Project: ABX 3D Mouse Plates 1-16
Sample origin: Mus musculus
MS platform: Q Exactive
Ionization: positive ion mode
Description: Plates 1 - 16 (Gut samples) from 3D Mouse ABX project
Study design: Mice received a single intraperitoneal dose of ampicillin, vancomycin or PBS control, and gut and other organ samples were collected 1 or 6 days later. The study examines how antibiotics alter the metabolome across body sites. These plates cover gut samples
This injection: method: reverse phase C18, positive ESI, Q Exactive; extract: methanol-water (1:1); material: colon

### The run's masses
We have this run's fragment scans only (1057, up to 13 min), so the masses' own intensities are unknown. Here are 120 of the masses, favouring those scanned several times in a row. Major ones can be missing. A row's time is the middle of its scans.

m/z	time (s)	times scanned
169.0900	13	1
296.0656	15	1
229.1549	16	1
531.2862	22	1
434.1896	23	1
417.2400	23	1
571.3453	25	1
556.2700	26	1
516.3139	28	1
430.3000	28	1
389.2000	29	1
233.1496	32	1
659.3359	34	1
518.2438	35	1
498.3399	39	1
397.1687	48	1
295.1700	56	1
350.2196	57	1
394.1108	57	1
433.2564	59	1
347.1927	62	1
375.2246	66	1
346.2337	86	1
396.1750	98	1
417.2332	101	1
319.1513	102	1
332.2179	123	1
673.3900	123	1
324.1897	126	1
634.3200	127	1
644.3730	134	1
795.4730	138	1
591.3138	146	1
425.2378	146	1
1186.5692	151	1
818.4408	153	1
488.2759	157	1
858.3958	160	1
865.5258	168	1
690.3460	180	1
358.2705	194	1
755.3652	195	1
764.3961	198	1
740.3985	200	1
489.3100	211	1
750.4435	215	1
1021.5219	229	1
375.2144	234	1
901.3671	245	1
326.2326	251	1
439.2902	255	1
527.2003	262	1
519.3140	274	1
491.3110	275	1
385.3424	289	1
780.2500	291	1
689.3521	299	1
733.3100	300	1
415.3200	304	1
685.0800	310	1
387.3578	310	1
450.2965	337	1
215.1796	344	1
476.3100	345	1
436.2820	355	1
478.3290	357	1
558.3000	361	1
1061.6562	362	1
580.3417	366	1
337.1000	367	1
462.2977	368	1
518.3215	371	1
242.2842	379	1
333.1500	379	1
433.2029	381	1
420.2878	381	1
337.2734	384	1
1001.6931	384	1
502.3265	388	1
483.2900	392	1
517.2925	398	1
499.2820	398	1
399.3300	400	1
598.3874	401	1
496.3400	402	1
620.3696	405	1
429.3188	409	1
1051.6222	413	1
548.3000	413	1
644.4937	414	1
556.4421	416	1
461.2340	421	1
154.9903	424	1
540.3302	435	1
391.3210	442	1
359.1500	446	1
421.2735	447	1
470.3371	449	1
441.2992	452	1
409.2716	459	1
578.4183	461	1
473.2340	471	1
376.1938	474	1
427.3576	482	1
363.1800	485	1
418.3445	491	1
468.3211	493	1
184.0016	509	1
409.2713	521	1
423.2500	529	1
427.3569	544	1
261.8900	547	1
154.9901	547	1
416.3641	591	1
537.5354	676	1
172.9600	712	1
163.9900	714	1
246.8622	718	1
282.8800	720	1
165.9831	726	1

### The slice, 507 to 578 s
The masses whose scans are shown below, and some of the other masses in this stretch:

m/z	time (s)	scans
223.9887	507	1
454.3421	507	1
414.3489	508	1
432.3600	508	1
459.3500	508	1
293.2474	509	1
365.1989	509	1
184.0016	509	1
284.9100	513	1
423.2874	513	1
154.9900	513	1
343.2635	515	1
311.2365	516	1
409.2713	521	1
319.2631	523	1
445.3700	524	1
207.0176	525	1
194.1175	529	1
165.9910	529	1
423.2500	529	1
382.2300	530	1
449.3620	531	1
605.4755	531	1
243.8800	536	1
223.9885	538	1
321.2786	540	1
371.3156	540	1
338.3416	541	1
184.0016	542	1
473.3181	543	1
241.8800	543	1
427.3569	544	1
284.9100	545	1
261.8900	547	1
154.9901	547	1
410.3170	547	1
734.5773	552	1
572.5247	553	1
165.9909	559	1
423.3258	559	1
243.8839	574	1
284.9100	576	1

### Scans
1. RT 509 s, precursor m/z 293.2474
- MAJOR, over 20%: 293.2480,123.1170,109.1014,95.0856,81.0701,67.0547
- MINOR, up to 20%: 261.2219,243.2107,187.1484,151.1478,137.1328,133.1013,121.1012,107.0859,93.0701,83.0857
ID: Tentatively the lipid FA 18:3 methyl ester (C19H32O2, [M+H]+).
Peaks:
m/z 293.2480 precursor
m/z 261.2219 C18H29O+ (loss of CH4O)
m/z 243.2107 C18H27+
m/z 151.1478 C11H19+ (loss of C8H14O2)
m/z 137.1328 C10H17+ (loss of C9H16O2)
m/z 133.1013 C10H13+ (loss of C9H20O2)
m/z 123.1170 C9H15+ (loss of C10H18O2)
m/z 121.1012 C9H13+ (loss of C10H20O2)
m/z 109.1014 C8H13+ (loss of C11H20O2)
m/z 107.0859 C8H11+ (loss of C11H22O2)
m/z 95.0856 C7H11+ (loss of C12H22O2)
m/z 93.0701 C7H9+
m/z 83.0857 C6H11+
m/z 81.0701 C6H9+
m/z 67.0547 C5H7+

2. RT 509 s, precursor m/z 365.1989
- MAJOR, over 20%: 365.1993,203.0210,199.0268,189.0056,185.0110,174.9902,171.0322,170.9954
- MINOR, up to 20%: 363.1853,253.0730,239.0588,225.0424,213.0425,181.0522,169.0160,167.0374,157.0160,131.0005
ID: Likely metal adduct ion.

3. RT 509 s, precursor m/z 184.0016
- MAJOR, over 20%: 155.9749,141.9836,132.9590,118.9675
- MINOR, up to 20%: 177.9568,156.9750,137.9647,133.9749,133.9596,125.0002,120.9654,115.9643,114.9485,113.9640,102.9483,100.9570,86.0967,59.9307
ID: Likely inorganic or metal-containing ion.

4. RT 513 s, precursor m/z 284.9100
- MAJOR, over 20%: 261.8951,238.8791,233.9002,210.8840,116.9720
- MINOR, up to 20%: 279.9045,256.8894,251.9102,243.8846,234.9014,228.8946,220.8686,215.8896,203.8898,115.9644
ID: Likely inorganic or metal-containing ion.

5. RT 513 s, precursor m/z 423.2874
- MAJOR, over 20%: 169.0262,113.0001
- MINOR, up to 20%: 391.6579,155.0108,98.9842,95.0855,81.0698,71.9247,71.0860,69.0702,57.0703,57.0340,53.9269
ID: Ion formula probably C21H44O6P+. A better scan would help confirm this.
Peaks:
m/z 169.0262 C4H10O5P+
m/z 155.0108 C3H8O5P+
m/z 113.0001 CH6O4P+
m/z 98.9842 H4O4P+
m/z 95.0855 C7H11+
m/z 81.0698 C6H9+
m/z 71.0860 C5H11+
m/z 69.0702 C5H9+
m/z 57.0703 C4H9+
m/z 57.0340 C3H5O+

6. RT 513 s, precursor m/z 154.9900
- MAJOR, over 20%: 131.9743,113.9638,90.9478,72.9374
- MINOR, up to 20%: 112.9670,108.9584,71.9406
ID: Likely inorganic or metal-containing ion.

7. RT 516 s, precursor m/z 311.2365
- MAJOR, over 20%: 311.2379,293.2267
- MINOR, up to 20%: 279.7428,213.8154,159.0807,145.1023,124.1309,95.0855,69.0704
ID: Ion formula probably C22H31O+.
Peaks:
m/z 311.2379 precursor
m/z 293.2267 C22H29+ (loss of H2O)
m/z 159.0807 C11H11O+ (loss of C11H20)
m/z 145.1023 C11H13+ (loss of C11H18O)
m/z 95.0855 C7H11+
m/z 69.0704 C5H9+
Chance of each structure:
C#CC1C=CCCC1CCCCCC1OC2=C(CCC=C2)C1C as [M+H]+: 0.16
CC12CCC(O)CC1CCC1C2CCC23CC=CC(=O)C2CCC13 as [M+H-H2O]+: 0.12
CC12CCC(O)CC1CCC1C2CCC23C=CC(=O)CC2CCC13 as [M+H-H2O]+: 0.07
something else: 0.65

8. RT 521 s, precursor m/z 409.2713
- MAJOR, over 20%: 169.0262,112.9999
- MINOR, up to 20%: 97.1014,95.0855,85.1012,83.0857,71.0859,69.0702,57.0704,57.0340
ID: Likely formula C20H41O6P ([M+H]+, ion C20H42O6P+).
Peaks:
m/z 169.0262 C4H10O5P+
m/z 112.9999 CH6O4P+
m/z 97.1014 C7H13+
m/z 95.0855 C7H11+
m/z 85.1012 C6H13+
m/z 83.0857 C6H11+
m/z 71.0859 C5H11+
m/z 69.0702 C5H9+
m/z 57.0704 C4H9+
m/z 57.0340 C3H5O+
Chance of each structure for C20H41O6P [M+H]+:
CCCCCCCCCCCCCCCC1OCC(COP(=O)(O)OC)O1 (in silico): 0.19
something else: 0.81

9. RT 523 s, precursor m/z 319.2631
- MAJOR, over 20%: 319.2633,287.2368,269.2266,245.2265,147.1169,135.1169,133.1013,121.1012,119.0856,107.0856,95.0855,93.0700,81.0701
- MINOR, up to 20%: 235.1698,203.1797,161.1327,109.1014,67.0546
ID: Tentatively the lipid FA 20:3;O methyl ester (C21H36O3, [M+H-H2O]+).
Peaks:
m/z 319.2633 precursor
m/z 287.2368 C20H31O+ (loss of CH4O)
m/z 269.2266 C20H29+
m/z 245.2265 C18H29+ (loss of C3H6O2)
m/z 235.1698 C15H23O2+ (loss of C6H12)
m/z 203.1797 C15H23+ (loss of C6H12O2)
m/z 161.1327 C12H17+ (loss of C9H18O2)
m/z 147.1169 C11H15+ (loss of C10H20O2)
m/z 135.1169 C10H15+ (loss of C11H20O2)
m/z 133.1013 C10H13+ (loss of C11H22O2)
m/z 121.1012 C9H13+ (loss of C12H22O2)
m/z 119.0856 C9H11+
m/z 109.1014 C8H13+
m/z 107.0856 C8H11+
m/z 95.0855 C7H11+
m/z 93.0700 C7H9+
m/z 81.0701 C6H9+
m/z 67.0546 C5H7+

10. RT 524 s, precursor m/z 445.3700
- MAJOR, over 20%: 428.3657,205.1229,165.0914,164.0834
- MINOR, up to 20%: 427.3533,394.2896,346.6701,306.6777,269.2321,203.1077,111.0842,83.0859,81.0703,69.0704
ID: Likely formula C29H48O3 ([M+H]+, ion C29H49O3+). Likely class: Prenol lipids.
Peaks:
m/z 428.3657 C29H48O2+•
m/z 205.1229 C13H17O2+
m/z 203.1077 C13H15O2+
m/z 165.0914 C10H13O2+
m/z 164.0834 C10H12O2+•
m/z 83.0859 C6H11+
m/z 81.0703 C6H9+
m/z 69.0704 C5H9+
Chance of each structure for C29H48O3 [M+H]+:
Cc1c(C)c2c(c(C)c1O)CC(=O)C(C)(CCCC(C)CCCC(C)CCCC(C)C)O2: 0.17
Cc1c(C)c2c(c(C)c1O)CCC(C)(CCCC(C)CCCC(C)CCCC1(C)CO1)O2 (in silico): 0.06
something else: 0.77

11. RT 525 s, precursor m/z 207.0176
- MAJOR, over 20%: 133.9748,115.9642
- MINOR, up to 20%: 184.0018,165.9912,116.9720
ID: Likely inorganic or metal-containing ion. A better scan would help confirm this.

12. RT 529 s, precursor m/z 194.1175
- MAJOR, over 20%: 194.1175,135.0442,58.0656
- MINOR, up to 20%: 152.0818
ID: [M]+ of C11H16NO2; best candidate, uncertain: (4-carboxyphenyl)methyl-trimethylazanium, C[N+](C)(C)Cc1ccc(C(=O)O)cc1.
Peaks:
m/z 194.1175 precursor
m/z 135.0442 C8H7O2+ (loss of C3H9N)
m/z 58.0656 C3H8N+ (loss of C8H8O2)
Chance of each structure for C11H16NO2 [M]+:
(4-carboxyphenyl)methyl-trimethylazanium, C[N+](C)(C)Cc1ccc(C(=O)O)cc1: 0.57
(3-carboxyphenyl)methyl-trimethylazanium, C[N+](C)(C)Cc1cccc(C(=O)O)c1: 0.06
something else: 0.37

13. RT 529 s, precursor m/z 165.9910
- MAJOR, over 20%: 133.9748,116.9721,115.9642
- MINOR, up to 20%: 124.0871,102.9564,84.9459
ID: Likely inorganic or metal-containing ion.

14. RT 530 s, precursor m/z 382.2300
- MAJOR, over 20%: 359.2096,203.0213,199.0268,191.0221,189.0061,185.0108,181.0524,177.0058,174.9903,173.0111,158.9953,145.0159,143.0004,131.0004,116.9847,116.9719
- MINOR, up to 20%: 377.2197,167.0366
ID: No confident match or formula.

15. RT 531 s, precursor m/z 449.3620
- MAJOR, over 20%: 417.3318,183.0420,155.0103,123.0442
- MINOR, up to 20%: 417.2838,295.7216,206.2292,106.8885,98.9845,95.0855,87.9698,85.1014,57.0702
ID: Likely formula C28H48O4 ([M+H]+, ion C28H49O4+). Some main peaks are unassigned, so the spectrum may be mixed.

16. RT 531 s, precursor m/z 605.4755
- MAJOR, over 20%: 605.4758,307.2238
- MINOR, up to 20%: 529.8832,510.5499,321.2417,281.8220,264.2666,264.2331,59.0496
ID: Ion formula probably C35H66NaO6+.
Peaks:
m/z 605.4758 precursor
m/z 307.2238 C17H32NaO3+
m/z 59.0496 C3H7O+

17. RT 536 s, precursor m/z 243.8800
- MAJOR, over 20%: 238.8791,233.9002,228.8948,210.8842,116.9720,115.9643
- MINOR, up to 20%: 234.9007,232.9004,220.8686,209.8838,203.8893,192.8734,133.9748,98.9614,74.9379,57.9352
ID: Likely inorganic or metal-containing ion.

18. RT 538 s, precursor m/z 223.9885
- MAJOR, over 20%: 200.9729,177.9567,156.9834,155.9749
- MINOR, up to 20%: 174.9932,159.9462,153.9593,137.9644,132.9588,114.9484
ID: Likely inorganic or metal-containing ion.

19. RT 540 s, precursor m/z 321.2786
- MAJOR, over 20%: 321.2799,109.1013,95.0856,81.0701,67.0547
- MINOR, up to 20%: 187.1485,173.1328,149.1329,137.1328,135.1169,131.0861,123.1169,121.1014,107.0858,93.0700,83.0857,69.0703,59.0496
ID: Tentatively the lipid FA 20:2;O methyl ester (C21H38O3, [M+H-H2O]+).
Peaks:
m/z 321.2799 precursor
m/z 173.1328 C13H17+
m/z 149.1329 C11H17+ (loss of C10H20O2)
m/z 137.1328 C10H17+ (loss of C11H20O2)
m/z 135.1169 C10H15+ (loss of C11H22O2)
m/z 131.0861 C10H11+
m/z 123.1169 C9H15+ (loss of C12H22O2)
m/z 121.1014 C9H13+
m/z 109.1013 C8H13+
m/z 107.0858 C8H11+
m/z 95.0856 C7H11+
m/z 93.0700 C7H9+
m/z 83.0857 C6H11+
m/z 81.0701 C6H9+
m/z 69.0703 C5H9+
m/z 67.0547 C5H7+
m/z 59.0496 C3H7O+

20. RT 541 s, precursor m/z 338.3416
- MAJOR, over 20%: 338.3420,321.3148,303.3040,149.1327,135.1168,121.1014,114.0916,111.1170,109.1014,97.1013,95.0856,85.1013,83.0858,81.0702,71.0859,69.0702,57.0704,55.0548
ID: Likely formula C22H43NO ([M+H]+, ion C22H44NO+).
Peaks:
m/z 338.3420 precursor
m/z 321.3148 C22H41O+ (loss of NH3)
m/z 303.3040 C22H39+ (loss of H2O + NH3)
m/z 149.1327 C11H17+
m/z 135.1168 C10H15+
m/z 121.1014 C9H13+
m/z 114.0916 C6H12NO+
m/z 111.1170 C8H15+
m/z 109.1014 C8H13+
m/z 97.1013 C7H13+
m/z 95.0856 C7H11+
m/z 85.1013 C6H13+
m/z 83.0858 C6H11+
m/z 81.0702 C6H9+
m/z 71.0859 C5H11+
m/z 69.0702 C5H9+
m/z 57.0704 C4H9+
m/z 55.0548 C4H7+

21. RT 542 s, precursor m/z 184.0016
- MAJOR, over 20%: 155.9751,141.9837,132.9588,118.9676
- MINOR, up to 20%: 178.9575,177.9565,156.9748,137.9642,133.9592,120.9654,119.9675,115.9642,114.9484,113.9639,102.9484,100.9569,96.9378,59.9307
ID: Likely inorganic or metal-containing ion.

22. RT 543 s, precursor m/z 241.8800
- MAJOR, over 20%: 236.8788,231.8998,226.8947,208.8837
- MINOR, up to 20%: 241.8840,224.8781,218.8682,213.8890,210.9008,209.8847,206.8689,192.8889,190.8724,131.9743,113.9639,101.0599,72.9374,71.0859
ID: Likely inorganic or metal-containing ion.

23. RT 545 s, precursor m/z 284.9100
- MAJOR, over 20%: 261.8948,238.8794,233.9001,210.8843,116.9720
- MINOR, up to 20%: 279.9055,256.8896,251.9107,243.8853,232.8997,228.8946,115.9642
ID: Likely inorganic or metal-containing ion.

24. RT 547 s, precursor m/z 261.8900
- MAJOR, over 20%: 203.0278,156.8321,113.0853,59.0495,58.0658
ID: Likely inorganic or metal-containing ion. A better scan would help confirm this.

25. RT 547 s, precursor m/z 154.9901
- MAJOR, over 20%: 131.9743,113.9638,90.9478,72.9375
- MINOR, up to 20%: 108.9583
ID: Likely inorganic or metal-containing ion.

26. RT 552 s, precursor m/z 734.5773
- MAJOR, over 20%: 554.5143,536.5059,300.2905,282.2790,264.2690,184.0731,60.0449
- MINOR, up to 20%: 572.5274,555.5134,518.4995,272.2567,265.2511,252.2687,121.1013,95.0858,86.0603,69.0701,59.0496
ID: Neutral losses: C6H10O5 to 572.5274, C6H12O6 to 554.5143. Candidate ion formulas, none certain: C40H80NO10+, score 0.82. Assuming C40H80NO10+: assigned ions: 572.5274 C34H70NO5+, 555.5134 C38H67O2+, 554.5143 C34H68NO4+, 536.5059 C34H66NO3+, 300.2905 C18H38NO2+, 282.2790 C18H36NO+, 264.2690 C18H34N+, 252.2687 C17H34N+, 121.1013 C9H13+, 95.0858 C7H11+, 86.0603 C4H8NO+, 69.0701 C5H9+, 60.0449 C2H6NO+, 59.0496 C3H7O+. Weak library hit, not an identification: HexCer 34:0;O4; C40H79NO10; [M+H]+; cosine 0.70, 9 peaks. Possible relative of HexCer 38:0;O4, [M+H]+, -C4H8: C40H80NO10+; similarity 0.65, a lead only.

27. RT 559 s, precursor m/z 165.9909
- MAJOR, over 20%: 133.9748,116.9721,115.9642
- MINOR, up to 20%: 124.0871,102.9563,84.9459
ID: Likely inorganic or metal-containing ion.

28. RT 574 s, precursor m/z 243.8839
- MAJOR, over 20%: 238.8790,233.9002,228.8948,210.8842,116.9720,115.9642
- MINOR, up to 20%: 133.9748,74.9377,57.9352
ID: Likely inorganic or metal-containing ion.

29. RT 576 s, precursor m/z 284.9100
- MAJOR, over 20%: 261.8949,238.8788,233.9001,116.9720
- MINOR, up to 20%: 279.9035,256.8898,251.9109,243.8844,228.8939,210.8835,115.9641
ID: Likely inorganic or metal-containing ion.

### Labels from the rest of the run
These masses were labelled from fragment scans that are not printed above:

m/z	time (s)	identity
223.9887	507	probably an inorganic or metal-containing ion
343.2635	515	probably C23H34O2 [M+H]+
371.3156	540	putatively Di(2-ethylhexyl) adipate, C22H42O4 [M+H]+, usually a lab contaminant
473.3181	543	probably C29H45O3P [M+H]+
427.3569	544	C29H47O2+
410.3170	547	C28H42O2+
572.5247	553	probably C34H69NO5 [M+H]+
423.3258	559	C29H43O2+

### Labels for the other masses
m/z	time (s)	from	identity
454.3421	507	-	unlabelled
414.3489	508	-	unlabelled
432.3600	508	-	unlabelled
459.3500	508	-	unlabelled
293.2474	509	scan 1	tentatively FA 18:3 methyl ester, C19H32O2 [M+H]+
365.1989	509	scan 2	probably a metal adduct ion
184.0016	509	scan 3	probably an inorganic or metal-containing ion
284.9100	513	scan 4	probably an inorganic or metal-containing ion
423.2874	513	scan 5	tentatively C21H44O6P+
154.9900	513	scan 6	probably an inorganic or metal-containing ion
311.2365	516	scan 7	tentatively C22H31O+
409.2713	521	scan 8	probably C20H41O6P [M+H]+
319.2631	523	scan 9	tentatively FA 20:3;O methyl ester, C21H36O3 [M+H-H2O]+
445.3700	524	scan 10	probably C29H48O3 [M+H]+
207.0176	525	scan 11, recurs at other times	probably an inorganic or metal-containing ion (perhaps background, or a peak's tail)
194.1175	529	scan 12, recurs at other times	tentatively (4-carboxyphenyl)methyl-trimethylazanium, C11H16NO2 [M]+, usually a lab contaminant (perhaps background, or a peak's tail)
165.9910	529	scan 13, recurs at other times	probably an inorganic or metal-containing ion (perhaps background, or a peak's tail)
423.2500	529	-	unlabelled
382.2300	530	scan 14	unlabelled
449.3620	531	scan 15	probably C28H48O4 [M+H]+ (the spectrum may be mixed)
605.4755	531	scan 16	tentatively C35H66NaO6+
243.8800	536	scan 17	probably an inorganic or metal-containing ion
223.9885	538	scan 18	probably an inorganic or metal-containing ion
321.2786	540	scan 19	tentatively FA 20:2;O methyl ester, C21H38O3 [M+H-H2O]+
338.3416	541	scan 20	probably C22H43NO [M+H]+
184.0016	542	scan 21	probably an inorganic or metal-containing ion
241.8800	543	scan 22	probably an inorganic or metal-containing ion
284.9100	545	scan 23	probably an inorganic or metal-containing ion
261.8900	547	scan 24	probably an inorganic or metal-containing ion
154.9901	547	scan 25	probably an inorganic or metal-containing ion
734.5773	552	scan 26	unlabelled
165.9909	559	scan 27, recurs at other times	probably an inorganic or metal-containing ion (perhaps background, or a peak's tail)
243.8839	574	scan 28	probably an inorganic or metal-containing ion
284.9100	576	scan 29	probably an inorganic or metal-containing ion